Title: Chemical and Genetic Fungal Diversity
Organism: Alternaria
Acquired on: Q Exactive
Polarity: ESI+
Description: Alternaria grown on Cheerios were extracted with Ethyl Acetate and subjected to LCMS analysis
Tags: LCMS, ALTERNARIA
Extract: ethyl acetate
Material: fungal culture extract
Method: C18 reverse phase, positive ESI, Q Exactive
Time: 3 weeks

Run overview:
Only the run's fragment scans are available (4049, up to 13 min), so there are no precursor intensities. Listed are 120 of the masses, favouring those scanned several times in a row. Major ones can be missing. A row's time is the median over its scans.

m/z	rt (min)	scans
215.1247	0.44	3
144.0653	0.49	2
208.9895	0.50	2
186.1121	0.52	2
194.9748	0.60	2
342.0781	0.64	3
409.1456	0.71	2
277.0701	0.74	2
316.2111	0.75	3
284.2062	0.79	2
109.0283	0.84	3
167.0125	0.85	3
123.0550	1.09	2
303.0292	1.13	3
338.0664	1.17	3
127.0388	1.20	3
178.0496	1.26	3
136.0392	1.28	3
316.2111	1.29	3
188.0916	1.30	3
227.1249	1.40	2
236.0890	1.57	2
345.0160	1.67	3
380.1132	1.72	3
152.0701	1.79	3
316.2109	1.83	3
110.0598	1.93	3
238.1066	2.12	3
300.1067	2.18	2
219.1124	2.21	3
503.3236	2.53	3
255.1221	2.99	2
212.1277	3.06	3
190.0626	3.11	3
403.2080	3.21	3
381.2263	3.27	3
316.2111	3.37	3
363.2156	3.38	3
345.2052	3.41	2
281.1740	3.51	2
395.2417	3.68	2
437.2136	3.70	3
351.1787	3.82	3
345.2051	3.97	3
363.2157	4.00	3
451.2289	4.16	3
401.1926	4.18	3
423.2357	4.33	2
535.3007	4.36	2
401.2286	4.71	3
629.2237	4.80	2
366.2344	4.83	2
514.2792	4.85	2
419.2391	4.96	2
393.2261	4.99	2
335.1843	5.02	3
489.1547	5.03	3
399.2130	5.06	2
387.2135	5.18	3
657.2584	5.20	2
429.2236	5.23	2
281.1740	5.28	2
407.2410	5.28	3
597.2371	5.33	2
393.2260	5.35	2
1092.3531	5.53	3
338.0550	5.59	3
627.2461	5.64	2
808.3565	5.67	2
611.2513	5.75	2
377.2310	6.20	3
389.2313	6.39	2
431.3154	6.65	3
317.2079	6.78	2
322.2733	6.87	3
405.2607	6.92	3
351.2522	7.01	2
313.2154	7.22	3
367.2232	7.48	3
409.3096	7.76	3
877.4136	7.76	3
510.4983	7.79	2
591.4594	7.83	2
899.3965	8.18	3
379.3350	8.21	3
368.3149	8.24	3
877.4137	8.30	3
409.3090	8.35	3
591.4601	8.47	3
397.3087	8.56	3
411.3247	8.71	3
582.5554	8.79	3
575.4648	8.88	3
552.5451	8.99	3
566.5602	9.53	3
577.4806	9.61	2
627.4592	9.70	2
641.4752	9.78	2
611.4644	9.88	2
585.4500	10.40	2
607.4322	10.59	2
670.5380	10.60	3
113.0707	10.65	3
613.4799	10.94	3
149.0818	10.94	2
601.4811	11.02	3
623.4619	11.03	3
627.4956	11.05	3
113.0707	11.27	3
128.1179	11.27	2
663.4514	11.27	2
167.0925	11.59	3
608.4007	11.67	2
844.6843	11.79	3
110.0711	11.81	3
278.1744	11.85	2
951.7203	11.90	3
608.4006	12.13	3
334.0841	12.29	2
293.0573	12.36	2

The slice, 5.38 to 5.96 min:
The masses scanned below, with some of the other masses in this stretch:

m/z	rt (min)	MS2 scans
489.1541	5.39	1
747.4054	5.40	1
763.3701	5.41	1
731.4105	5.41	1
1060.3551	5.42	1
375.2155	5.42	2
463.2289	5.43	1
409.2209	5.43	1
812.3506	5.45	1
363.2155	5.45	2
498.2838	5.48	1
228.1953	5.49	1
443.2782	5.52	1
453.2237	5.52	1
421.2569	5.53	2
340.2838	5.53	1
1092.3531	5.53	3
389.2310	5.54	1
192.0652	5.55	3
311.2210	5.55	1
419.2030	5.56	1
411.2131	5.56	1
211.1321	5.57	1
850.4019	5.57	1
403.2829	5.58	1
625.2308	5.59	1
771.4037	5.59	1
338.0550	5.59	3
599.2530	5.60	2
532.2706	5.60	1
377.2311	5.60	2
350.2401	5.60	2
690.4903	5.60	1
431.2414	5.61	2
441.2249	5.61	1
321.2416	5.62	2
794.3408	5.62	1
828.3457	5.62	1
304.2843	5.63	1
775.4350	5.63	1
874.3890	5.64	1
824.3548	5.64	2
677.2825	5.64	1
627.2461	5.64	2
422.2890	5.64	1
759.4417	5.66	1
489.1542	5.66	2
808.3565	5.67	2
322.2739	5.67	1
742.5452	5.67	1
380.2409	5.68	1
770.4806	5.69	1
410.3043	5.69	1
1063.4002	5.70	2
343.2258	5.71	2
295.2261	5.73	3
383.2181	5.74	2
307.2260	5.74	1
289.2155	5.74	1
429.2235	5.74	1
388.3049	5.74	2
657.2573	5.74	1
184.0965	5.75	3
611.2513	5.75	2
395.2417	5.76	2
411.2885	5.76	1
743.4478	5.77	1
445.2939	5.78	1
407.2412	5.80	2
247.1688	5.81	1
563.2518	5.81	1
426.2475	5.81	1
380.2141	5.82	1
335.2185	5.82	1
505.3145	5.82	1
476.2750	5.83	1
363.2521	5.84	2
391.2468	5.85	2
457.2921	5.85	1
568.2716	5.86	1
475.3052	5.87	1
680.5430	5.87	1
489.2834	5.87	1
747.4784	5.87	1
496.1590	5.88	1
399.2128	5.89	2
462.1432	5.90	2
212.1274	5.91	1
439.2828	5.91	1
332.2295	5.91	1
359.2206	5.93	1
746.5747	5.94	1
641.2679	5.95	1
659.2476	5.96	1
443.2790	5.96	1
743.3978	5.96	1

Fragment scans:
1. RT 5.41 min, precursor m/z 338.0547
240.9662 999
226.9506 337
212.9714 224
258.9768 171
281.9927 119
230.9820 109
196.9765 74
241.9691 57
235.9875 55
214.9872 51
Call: Likely inorganic or metal-containing ion.

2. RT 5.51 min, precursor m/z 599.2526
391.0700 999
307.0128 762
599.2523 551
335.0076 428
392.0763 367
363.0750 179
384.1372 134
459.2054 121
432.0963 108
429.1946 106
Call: Candidate ion formulas, none certain: C30H39N4O7S+, score 0.10.

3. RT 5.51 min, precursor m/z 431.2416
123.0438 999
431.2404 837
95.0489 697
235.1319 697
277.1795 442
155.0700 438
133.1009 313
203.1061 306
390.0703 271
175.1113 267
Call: Best ion formula, uncertain: C25H35O6+.
Fragment ions: 431.2404 C25H35O6+ (precursor); 277.1795 C17H25O3+ loss of C8H10O3; 235.1319 C14H19O3+ loss of C11H16O3; 203.1061 C13H15O2+; 175.1113 C12H15O+; 155.0700 C8H11O3+; 133.1009 C10H13+; 123.0438 C7H7O2+; 95.0489 C6H7O+

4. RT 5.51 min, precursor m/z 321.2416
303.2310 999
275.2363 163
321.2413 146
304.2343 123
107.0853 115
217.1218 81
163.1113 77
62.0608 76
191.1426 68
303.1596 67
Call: Tentatively 12,15-Epoxy-13,14-dimethyloctadeca-12,14,16-trienoic acid, CC=Cc1oc(CCCCCCCCCCC(=O)O)c(C)c1C or a related isomer (C20H32O3, [M+H]+).
Fragment ions: 321.2413 C20H33O3+ (precursor); 303.2310 C20H31O2+ loss of H2O; 275.2363 C19H31O+ loss of CH2O2; 191.1426 C13H19O+ loss of C7H14O2; 163.1113 C11H15O+ loss of C9H18O2; 107.0853 C8H11+

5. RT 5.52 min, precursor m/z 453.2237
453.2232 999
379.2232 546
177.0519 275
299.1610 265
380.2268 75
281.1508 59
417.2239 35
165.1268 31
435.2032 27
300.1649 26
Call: C25H34NaO6+; most likely C25H34O6 as [M+Na]+. No structure assigned.
Fragment ions: 453.2232 C25H34NaO6+ (precursor); 379.2232 C23H32NaO3+ loss of C2H2O3; 299.1610 C17H24NaO3+ loss of C8H10O3; 281.1508 C17H22NaO2+ loss of C8H12O4; 177.0519 C8H10NaO3+; 165.1268 C11H17O+

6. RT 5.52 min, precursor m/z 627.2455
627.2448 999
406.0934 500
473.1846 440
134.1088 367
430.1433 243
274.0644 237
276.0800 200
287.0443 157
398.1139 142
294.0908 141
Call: Not annotated.

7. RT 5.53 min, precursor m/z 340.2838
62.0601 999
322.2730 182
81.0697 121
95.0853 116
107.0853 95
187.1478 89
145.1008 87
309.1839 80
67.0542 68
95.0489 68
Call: C20H38NO3+; most likely C20H37NO3 as [M+H]+. No structure assigned. Class: Organonitrogen compounds.
Fragment ions: 322.2730 C20H36NO2+ loss of H2O; 187.1478 C14H19+; 145.1008 C11H13+; 107.0853 C8H11+; 95.0853 C7H11+; 95.0489 C6H7O+; 81.0697 C6H9+; 67.0542 C5H7+; 62.0601 C2H8NO+

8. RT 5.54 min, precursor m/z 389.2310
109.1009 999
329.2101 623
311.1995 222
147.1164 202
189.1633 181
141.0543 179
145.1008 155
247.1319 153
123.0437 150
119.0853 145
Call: C23H33O5+; most likely C23H32O5 as [M+H]+. No structure assigned.
Possible structures for C23H32O5 [M+H]+ (probability): Tricycloalternarene b, CC(=O)OCC(C)=CCCC(C)C1=CCC2(C)OC3=C(CC12)C(=O)C(O)CC3 (11%); CC(=O)OC(C)(C)C=CCC(C)C1=CCC2(C)OC3=C(CC12)C(=O)C(O)CC3 (in silico) (4%); CC(=O)OCC(C)=CCCC(C)C1=CCC2(C)OC3=C(CC12)C(=O)CCC3O (in silico) (4%); other (81%)
Fragment ions: 329.2101 C21H29O3+ loss of C2H4O2; 311.1995 C21H27O2+ loss of C2H6O3; 247.1319 C15H19O3+ loss of C8H14O2; 189.1633 C14H21+; 147.1164 C11H15+; 145.1008 C11H13+; 141.0543 C7H9O3+; 123.0437 C7H7O2+; 119.0853 C9H11+; 109.1009 C8H13+

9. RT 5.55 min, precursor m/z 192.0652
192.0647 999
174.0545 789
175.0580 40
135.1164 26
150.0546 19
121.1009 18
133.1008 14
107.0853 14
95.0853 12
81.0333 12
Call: The ion is C10H10NO3+.
Fragment ions: 192.0647 C10H10NO3+ (precursor); 174.0545 C10H8NO2+ loss of H2O

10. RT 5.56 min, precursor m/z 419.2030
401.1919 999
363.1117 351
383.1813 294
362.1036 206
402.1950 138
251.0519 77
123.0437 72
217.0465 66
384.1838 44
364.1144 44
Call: C21H32NaO7+; most likely C21H32O7 as [M+Na]+. No structure assigned.
Fragment ions: 401.1919 C21H30NaO6+ loss of H2O; 251.0519 C10H12NaO6+ loss of C11H20O; 217.0465 C10H10NaO4+; 123.0437 C7H7O2+

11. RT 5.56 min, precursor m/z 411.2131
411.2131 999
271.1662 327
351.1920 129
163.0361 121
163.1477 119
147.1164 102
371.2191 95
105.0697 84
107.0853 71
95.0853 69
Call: Elutes with scan 8, and together they fit one molecule, C23H32O5, as [M+H]+ there and [M+Na]+ here. The ion is then C23H32NaO5+.
Fragment ions: 411.2131 C23H32NaO5+ (precursor); 351.1920 C21H28NaO3+ loss of C2H4O2; 271.1662 C16H24NaO2+ loss of C7H8O3; 163.1477 C12H19+; 163.0361 C7H8NaO3+; 147.1164 C11H15+; 107.0853 C8H11+; 105.0697 C8H9+; 95.0853 C7H11+

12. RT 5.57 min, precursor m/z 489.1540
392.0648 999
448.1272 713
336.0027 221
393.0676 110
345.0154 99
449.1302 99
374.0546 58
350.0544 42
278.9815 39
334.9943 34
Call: Unassigned.

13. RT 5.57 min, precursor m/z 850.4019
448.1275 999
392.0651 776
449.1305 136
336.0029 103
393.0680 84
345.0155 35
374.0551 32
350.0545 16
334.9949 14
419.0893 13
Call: Best ion formula, uncertain: C46H60NO14+. This ion alone may not settle the call.

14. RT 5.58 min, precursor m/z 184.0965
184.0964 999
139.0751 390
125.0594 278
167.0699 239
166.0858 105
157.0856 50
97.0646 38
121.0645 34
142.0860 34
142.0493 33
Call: C9H14NO3+; most likely C9H13NO3 as [M+H]+. No structure assigned.
Possible structures for C9H13NO3 [M+H]+ (probability): 3-Aipta, CC(=O)C1=C(O)C(C(C)C)NC1=O (15%); other (85%)
Fragment ions: 184.0964 C9H14NO3+ (precursor); 167.0699 C9H11O3+ loss of NH3; 166.0858 C9H12NO2+ loss of H2O; 157.0856 C8H13O3+ loss of HCN; 142.0860 C7H12NO2+ loss of C2H2O; 142.0493 C6H8NO3+ loss of C3H6; 139.0751 C8H11O2+ loss of CH3NO; 125.0594 C7H9O2+ loss of C2H5NO; 121.0645 C8H9O+ loss of CH5NO2; 97.0646 C6H9O+ loss of C3H5NO2

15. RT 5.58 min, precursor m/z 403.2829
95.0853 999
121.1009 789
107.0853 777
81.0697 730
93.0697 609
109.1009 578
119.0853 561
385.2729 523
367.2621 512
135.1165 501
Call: [M+H]+ of C25H38O4; best candidate, uncertain: terpestacin, CC1=CCC2(C)C(=O)C(O)=C(C(C)CO)C2CC=C(C)C(O)CCC(C)=CCC1.
Possible structures for C25H38O4 [M+H]+ (probability): terpestacin, CC1=CCC2(C)C(=O)C(O)=C(C(C)CO)C2CC=C(C)C(O)CCC(C)=CCC1 (51%); other (49%)
Fragment ions: 385.2729 C25H37O3+ loss of H2O; 367.2621 C25H35O2+ loss of 2 H2O; 135.1165 C10H15+; 119.0853 C9H11+; 109.1009 C8H13+; 107.0853 C8H11+; 95.0853 C7H11+; 93.0697 C7H9+; 81.0697 C6H9+

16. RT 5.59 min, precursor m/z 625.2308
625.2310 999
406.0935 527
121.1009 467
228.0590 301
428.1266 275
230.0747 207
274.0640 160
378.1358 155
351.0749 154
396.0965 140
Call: Candidate ion formulas, none certain: C20H42N4O16P+, score 0.19.

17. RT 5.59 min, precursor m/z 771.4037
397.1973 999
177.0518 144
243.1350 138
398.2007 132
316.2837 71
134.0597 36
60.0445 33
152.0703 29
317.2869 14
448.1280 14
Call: Best ion formula, uncertain: C44H60NaO10+.
Fragment ions: 397.1973 C22H30NaO5+; 243.1350 C14H20NaO2+; 177.0518 C8H10NaO3+

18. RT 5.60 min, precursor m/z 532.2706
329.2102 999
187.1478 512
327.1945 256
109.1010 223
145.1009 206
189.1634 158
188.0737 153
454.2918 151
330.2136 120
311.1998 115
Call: Small ions: 145.1009 C11H13+, 109.1010 C8H13+.

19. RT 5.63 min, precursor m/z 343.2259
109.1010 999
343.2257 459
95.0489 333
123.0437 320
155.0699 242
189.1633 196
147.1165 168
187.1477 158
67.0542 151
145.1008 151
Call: The ion is C22H31O3+.
Fragment ions: 343.2257 C22H31O3+ (precursor); 189.1633 C14H21+ loss of C8H10O3; 187.1477 C14H19+ loss of C8H12O3; 155.0699 C8H11O3+ loss of C14H20; 147.1165 C11H15+ loss of C11H16O3; 145.1008 C11H13+ loss of C11H18O3; 123.0437 C7H7O2+; 109.1010 C8H13+; 95.0489 C6H7O+; 67.0542 C5H7+

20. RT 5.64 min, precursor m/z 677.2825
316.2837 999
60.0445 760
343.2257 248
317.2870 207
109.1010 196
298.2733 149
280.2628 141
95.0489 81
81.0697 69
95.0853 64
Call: Small ions: 109.1010 C8H13+, 95.0853 C7H11+, 95.0489 C6H7O+, 81.0697 C6H9+, 60.0445 C2H6NO+.

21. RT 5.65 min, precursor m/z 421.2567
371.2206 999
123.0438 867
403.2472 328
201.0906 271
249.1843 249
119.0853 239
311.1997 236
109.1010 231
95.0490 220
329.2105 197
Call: Best ion formula, uncertain: C24H37O6+.
Fragment ions: 403.2472 C24H35O5+ loss of H2O; 371.2206 C23H31O4+; 329.2105 C21H29O3+ loss of C3H8O3; 311.1997 C21H27O2+; 249.1843 C16H25O2+ loss of C8H12O4; 201.0906 C13H13O2+; 123.0438 C7H7O2+; 119.0853 C9H11+; 109.1010 C8H13+; 95.0490 C6H7O+

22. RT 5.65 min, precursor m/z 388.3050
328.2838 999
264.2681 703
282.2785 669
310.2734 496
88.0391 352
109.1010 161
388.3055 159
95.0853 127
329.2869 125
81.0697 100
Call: C21H42NO5+; most likely C21H41NO5 as [M+H]+. No structure assigned.
Fragment ions: 388.3055 C21H42NO5+ (precursor); 328.2838 C19H38NO3+ loss of C2H4O2; 310.2734 C19H36NO2+ loss of C2H6O3; 282.2785 C18H36NO+ loss of C3H6O4; 264.2681 C18H34N+ loss of C3H8O5; 109.1010 C8H13+; 95.0853 C7H11+; 88.0391 C3H6NO2+; 81.0697 C6H9+

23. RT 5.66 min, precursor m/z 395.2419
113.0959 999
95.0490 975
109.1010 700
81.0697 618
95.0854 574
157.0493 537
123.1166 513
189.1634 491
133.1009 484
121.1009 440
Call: C22H35O6+; most likely C22H34O6 as [M+H]+. No structure assigned.
Fragment ions: 189.1634 C14H21+; 157.0493 C7H9O4+; 133.1009 C10H13+; 123.1166 C9H15+; 113.0959 C7H13O+; 109.1010 C8H13+; 95.0854 C7H11+; 95.0490 C6H7O+; 81.0697 C6H9+

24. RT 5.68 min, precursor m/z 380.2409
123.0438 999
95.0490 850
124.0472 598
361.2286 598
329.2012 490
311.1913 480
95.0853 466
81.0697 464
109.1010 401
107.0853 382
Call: Best ion formula, uncertain: C19H35NNaO5+. This scan alone may not settle the call.

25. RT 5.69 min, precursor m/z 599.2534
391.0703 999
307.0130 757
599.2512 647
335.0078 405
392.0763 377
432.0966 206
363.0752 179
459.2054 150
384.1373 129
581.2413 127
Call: Formula C28H32F2N8O5 ([M+H]+), rings plus double bonds: 16. No structure assigned.
Fragment ions: 599.2512 C28H33F2N8O5+ (precursor); 581.2413 C28H31F2N8O4+ loss of H2O; 432.0966 C18H14F2N6O5+•; 391.0703 C14H9F2N8O4+

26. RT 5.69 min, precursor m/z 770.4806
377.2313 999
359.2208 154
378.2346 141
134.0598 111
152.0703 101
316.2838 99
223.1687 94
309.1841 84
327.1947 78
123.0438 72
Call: Best ion formula, uncertain: C44H68NO10+. This ion alone may not settle the call.
Fragment ions: 377.2313 C22H33O5+; 359.2208 C22H31O4+; 327.1947 C21H27O3+; 316.2838 C18H38NO3+; 309.1841 C21H25O2+; 223.1687 C14H23O2+; 152.0703 C8H10NO2+; 134.0598 C8H8NO+; 123.0438 C7H7O2+

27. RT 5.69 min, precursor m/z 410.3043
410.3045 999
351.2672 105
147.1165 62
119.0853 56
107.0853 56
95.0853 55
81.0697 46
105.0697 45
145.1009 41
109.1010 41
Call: The ion is C27H40NO2+.
Fragment ions: 410.3045 C27H40NO2+ (precursor); 351.2672 C25H35O+ loss of C2H5NO; 147.1165 C11H15+; 145.1009 C11H13+; 119.0853 C9H11+; 109.1010 C8H13+; 107.0853 C8H11+; 105.0697 C8H9+; 95.0853 C7H11+; 81.0697 C6H9+

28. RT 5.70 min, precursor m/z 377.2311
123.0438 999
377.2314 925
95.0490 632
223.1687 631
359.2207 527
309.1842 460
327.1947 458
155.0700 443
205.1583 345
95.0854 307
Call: The ion is C22H33O5+.
Fragment ions: 377.2314 C22H33O5+ (precursor); 359.2207 C22H31O4+ loss of H2O; 327.1947 C21H27O3+; 309.1842 C21H25O2+; 223.1687 C14H23O2+ loss of C8H10O3; 205.1583 C14H21O+ loss of C8H12O4; 155.0700 C8H11O3+; 123.0438 C7H7O2+; 95.0854 C7H11+; 95.0490 C6H7O+

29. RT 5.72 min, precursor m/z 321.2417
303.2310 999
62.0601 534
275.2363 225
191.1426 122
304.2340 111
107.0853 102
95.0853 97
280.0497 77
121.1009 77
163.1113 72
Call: C20H33O3+; most likely C20H32O3 as [M+H]+. No structure assigned.
Fragment ions: 303.2310 C20H31O2+ loss of H2O; 275.2363 C19H31O+ loss of CH2O2; 191.1426 C13H19O+ loss of C7H14O2; 163.1113 C11H15O+ loss of C9H18O2; 107.0853 C8H11+; 95.0853 C7H11+

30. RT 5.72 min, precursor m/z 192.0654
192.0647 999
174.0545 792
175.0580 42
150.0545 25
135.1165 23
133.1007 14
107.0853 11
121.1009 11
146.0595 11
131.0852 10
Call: The ion is C10H10NO3+.
Fragment ions: 192.0647 C10H10NO3+ (precursor); 174.0545 C10H8NO2+ loss of H2O

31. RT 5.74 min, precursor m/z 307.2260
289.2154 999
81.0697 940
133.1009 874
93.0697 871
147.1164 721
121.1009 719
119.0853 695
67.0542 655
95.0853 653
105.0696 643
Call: The ion is C19H31O3+.
Fragment ions: 289.2154 C19H29O2+ loss of H2O; 147.1164 C11H15+ loss of C8H16O3; 133.1009 C10H13+ loss of C9H18O3; 119.0853 C9H11+ loss of C10H20O3; 105.0696 C8H9+; 95.0853 C7H11+; 93.0697 C7H9+; 81.0697 C6H9+; 67.0542 C5H7+

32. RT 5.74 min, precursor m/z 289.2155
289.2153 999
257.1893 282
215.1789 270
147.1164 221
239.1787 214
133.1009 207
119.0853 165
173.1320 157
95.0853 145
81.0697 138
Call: The ion is C19H29O2+.
Fragment ions: 289.2153 C19H29O2+ (precursor); 257.1893 C18H25O+ loss of CH4O; 239.1787 C18H23+; 215.1789 C16H23+ loss of C3H6O2; 173.1320 C13H17+ loss of C6H12O2; 147.1164 C11H15+ loss of C8H14O2; 133.1009 C10H13+ loss of C9H16O2; 119.0853 C9H11+ loss of C10H18O2; 95.0853 C7H11+ loss of C12H18O2; 81.0697 C6H9+

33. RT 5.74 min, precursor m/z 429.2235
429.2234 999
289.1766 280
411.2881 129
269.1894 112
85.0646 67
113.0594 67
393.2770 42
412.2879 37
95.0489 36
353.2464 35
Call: C23H34NaO6+; most likely C23H34O6 as [M+Na]+. No structure assigned.
Fragment ions: 429.2234 C23H34NaO6+ (precursor); 289.1766 C16H26NaO3+ loss of C7H8O3; 269.1894 C19H25O+ loss of C4H9NaO5; 113.0594 C6H9O2+; 95.0489 C6H7O+; 85.0646 C5H9O+

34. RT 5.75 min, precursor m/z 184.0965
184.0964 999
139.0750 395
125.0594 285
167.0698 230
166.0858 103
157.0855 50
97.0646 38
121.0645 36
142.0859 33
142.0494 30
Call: C9H14NO3+; most likely C9H13NO3 as [M+H]+. No structure assigned.
Possible structures for C9H13NO3 [M+H]+ (probability): 3-Aipta, CC(=O)C1=C(O)C(C(C)C)NC1=O (15%); other (85%)
Fragment ions: 184.0964 C9H14NO3+ (precursor); 167.0698 C9H11O3+ loss of NH3; 166.0858 C9H12NO2+ loss of H2O; 157.0855 C8H13O3+ loss of HCN; 142.0859 C7H12NO2+ loss of C2H2O; 142.0494 C6H8NO3+ loss of C3H6; 139.0750 C8H11O2+ loss of CH3NO; 125.0594 C7H9O2+ loss of C2H5NO; 121.0645 C8H9O+ loss of CH5NO2; 97.0646 C6H9O+ loss of C3H5NO2

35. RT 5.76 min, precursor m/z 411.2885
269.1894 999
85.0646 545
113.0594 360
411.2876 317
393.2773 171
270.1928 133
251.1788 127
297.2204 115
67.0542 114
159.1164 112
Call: The ion is C27H39O3+.
Fragment ions: 411.2876 C27H39O3+ (precursor); 393.2773 C27H37O2+ loss of H2O; 297.2204 C21H29O+ loss of C6H10O2; 269.1894 C19H25O+ loss of C8H14O2; 251.1788 C19H23+ loss of C8H16O3; 159.1164 C12H15+; 113.0594 C6H9O2+; 85.0646 C5H9O+; 67.0542 C5H7+

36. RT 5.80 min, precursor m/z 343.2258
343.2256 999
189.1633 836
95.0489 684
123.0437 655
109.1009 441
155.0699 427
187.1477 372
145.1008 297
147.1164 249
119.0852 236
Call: The ion is C22H31O3+.
Fragment ions: 343.2256 C22H31O3+ (precursor); 189.1633 C14H21+ loss of C8H10O3; 187.1477 C14H19+ loss of C8H12O3; 155.0699 C8H11O3+ loss of C14H20; 147.1164 C11H15+ loss of C11H16O3; 145.1008 C11H13+ loss of C11H18O3; 123.0437 C7H7O2+; 119.0852 C9H11+; 109.1009 C8H13+; 95.0489 C6H7O+

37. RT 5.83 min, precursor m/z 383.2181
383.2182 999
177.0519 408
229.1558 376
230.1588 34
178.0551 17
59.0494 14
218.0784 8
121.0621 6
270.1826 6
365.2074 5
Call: C22H32NaO4+; most likely C22H32O4 as [M+Na]+. No structure assigned. Class: Prenol lipids.
Fragment ions: 383.2182 C22H32NaO4+ (precursor); 229.1558 C14H22NaO+ loss of C8H10O3; 177.0519 C8H10NaO3+

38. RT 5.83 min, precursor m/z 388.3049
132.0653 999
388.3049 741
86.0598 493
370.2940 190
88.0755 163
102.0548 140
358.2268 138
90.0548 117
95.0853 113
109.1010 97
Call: C21H42NO5+; most likely C21H41NO5 as [M+H]+. No structure assigned.
Fragment ions: 388.3049 C21H42NO5+ (precursor); 370.2940 C21H40NO4+ loss of H2O; 132.0653 C5H10NO3+; 109.1010 C8H13+; 102.0548 C4H8NO2+; 95.0853 C7H11+; 90.0548 C3H8NO2+; 88.0755 C4H10NO+; 86.0598 C4H8NO+

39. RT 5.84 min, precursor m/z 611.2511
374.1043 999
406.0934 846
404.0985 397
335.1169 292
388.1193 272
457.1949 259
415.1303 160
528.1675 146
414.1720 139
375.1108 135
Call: Level 4: C29H32F2N8O5 | [M+H]+.
Fragment ions: 528.1675 C23H22F2N8O5+•; 406.0934 C20H13FN5O4+; 388.1193 C21H15FN5O2+

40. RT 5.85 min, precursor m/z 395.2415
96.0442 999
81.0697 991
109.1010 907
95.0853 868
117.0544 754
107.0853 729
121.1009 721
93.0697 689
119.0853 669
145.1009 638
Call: Best ion formula, uncertain: C22H35O6+.
Fragment ions: 145.1009 C11H13+; 119.0853 C9H11+; 117.0544 C5H9O3+; 109.1010 C8H13+; 107.0853 C8H11+; 95.0853 C7H11+; 93.0697 C7H9+; 81.0697 C6H9+

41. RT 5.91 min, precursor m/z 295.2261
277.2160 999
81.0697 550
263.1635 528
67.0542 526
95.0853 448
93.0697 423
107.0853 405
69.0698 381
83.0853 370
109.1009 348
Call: The ion is C18H31O3+.
Fragment ions: 277.2160 C18H29O2+ loss of H2O; 109.1009 C8H13+ loss of C10H18O3; 107.0853 C8H11+ loss of C10H20O3; 95.0853 C7H11+; 93.0697 C7H9+; 83.0853 C6H11+; 81.0697 C6H9+; 69.0698 C5H9+; 67.0542 C5H7+

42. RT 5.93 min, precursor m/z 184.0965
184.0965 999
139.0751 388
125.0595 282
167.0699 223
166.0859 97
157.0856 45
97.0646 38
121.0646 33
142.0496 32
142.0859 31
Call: C9H14NO3+; most likely C9H13NO3 as [M+H]+. No structure assigned.
Possible structures for C9H13NO3 [M+H]+ (probability): 3-Aipta, CC(=O)C1=C(O)C(C(C)C)NC1=O (15%); other (85%)
Fragment ions: 184.0965 C9H14NO3+ (precursor); 167.0699 C9H11O3+ loss of NH3; 166.0859 C9H12NO2+ loss of H2O; 157.0856 C8H13O3+ loss of HCN; 142.0859 C7H12NO2+ loss of C2H2O; 142.0496 C6H8NO3+ loss of C3H6; 139.0751 C8H11O2+ loss of CH3NO; 125.0595 C7H9O2+ loss of C2H5NO; 121.0646 C8H9O+ loss of CH5NO2; 97.0646 C6H9O+ loss of C3H5NO2

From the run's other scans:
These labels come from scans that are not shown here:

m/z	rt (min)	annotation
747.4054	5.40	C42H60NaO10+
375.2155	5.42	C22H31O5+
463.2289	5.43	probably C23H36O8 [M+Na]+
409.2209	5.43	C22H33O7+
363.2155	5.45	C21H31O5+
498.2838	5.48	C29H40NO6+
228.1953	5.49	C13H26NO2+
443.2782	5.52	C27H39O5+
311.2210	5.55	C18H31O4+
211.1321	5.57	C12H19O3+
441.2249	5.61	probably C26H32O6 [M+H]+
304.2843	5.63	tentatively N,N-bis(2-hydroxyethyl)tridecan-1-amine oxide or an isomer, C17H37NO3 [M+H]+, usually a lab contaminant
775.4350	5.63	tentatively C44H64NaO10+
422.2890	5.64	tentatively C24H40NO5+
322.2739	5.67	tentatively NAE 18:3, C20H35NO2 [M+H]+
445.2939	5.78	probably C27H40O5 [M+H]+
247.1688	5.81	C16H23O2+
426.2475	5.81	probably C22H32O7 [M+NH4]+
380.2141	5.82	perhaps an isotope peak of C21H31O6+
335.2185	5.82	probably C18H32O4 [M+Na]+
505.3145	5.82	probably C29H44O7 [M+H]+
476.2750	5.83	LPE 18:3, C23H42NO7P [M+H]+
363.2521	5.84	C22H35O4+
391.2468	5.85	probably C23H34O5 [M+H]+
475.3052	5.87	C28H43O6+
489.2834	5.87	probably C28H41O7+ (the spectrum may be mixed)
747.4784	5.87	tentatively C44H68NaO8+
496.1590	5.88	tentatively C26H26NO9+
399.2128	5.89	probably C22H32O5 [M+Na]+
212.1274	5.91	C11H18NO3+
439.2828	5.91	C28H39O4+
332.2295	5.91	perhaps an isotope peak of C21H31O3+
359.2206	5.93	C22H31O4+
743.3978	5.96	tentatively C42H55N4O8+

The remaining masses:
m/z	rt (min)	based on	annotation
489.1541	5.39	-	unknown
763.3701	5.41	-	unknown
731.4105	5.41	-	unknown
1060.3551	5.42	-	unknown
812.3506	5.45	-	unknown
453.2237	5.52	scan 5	probably C25H34O6 [M+Na]+
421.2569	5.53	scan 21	tentatively C24H37O6+
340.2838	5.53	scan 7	probably C20H37NO3 [M+H]+
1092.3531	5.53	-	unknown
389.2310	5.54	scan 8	probably C23H32O5 [M+H]+
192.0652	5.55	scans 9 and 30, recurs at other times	C10H10NO3+ (perhaps background, or a peak's tail)
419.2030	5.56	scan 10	probably C21H32O7 [M+Na]+
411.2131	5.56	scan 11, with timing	probably [M+Na]+ of the molecule that gives 389.2310 (C23H32O5)
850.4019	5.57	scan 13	tentatively C46H60NO14+
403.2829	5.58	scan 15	tentatively terpestacin, C25H38O4 [M+H]+
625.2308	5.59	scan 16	unknown
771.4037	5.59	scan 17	tentatively C44H60NaO10+
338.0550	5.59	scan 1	probably an inorganic or metal-containing ion
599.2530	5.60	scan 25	probably C28H32F2N8O5 [M+H]+
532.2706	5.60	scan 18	unknown
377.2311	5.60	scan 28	C22H33O5+
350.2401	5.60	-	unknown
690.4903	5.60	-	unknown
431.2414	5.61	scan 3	tentatively C25H35O6+
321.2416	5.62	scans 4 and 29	tentatively 12,15-Epoxy-13,14-dimethyloctadeca-12,14,16-trienoic acid or an isomer, C20H32O3 [M+H]+
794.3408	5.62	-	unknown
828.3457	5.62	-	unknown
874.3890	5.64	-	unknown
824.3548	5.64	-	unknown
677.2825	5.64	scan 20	unknown
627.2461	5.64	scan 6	unknown
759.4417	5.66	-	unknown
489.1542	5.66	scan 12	unknown
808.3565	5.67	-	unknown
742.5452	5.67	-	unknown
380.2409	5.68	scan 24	tentatively C19H35NNaO5+
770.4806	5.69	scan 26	tentatively C44H68NO10+
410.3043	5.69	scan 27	C27H40NO2+
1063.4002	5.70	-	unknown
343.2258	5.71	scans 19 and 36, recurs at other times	C22H31O3+ (perhaps background, or a peak's tail)
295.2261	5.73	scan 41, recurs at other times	C18H31O3+ (perhaps background, or a peak's tail)
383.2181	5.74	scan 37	probably C22H32O4 [M+Na]+
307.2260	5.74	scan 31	C19H31O3+
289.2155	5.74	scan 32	C19H29O2+
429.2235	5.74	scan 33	probably C23H34O6 [M+Na]+
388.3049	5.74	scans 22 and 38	probably C21H41NO5 [M+H]+
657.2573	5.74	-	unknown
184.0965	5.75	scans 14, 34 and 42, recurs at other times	probably C9H13NO3 [M+H]+ (perhaps background, or a peak's tail)
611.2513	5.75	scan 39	probably C29H32F2N8O5 [M+H]+
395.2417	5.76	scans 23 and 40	probably C22H34O6 [M+H]+
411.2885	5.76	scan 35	C27H39O3+
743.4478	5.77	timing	probably [2M+Na]+ of the molecule that gives 383.2181 (C22H32O4)
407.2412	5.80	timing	probably [M+H]+ of the molecule that gives 429.2235 (C23H34O6)
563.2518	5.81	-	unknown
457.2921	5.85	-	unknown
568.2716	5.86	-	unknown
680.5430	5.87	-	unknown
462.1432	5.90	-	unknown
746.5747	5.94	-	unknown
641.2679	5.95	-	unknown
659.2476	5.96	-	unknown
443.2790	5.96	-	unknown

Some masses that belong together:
- At 5.54 min, 2 masses probably come from one molecule, C23H32O5: 389.2310 [M+H]+ and 411.2131 [M+Na]+.
- At 5.74 min, 2 masses probably come from one molecule, C22H32O4: 383.2181 [M+Na]+ and 743.4478 [2M+Na]+.
- At 5.74 min, 2 masses probably come from one molecule, C23H34O6: 429.2235 [M+Na]+ and 407.2412 [M+H]+.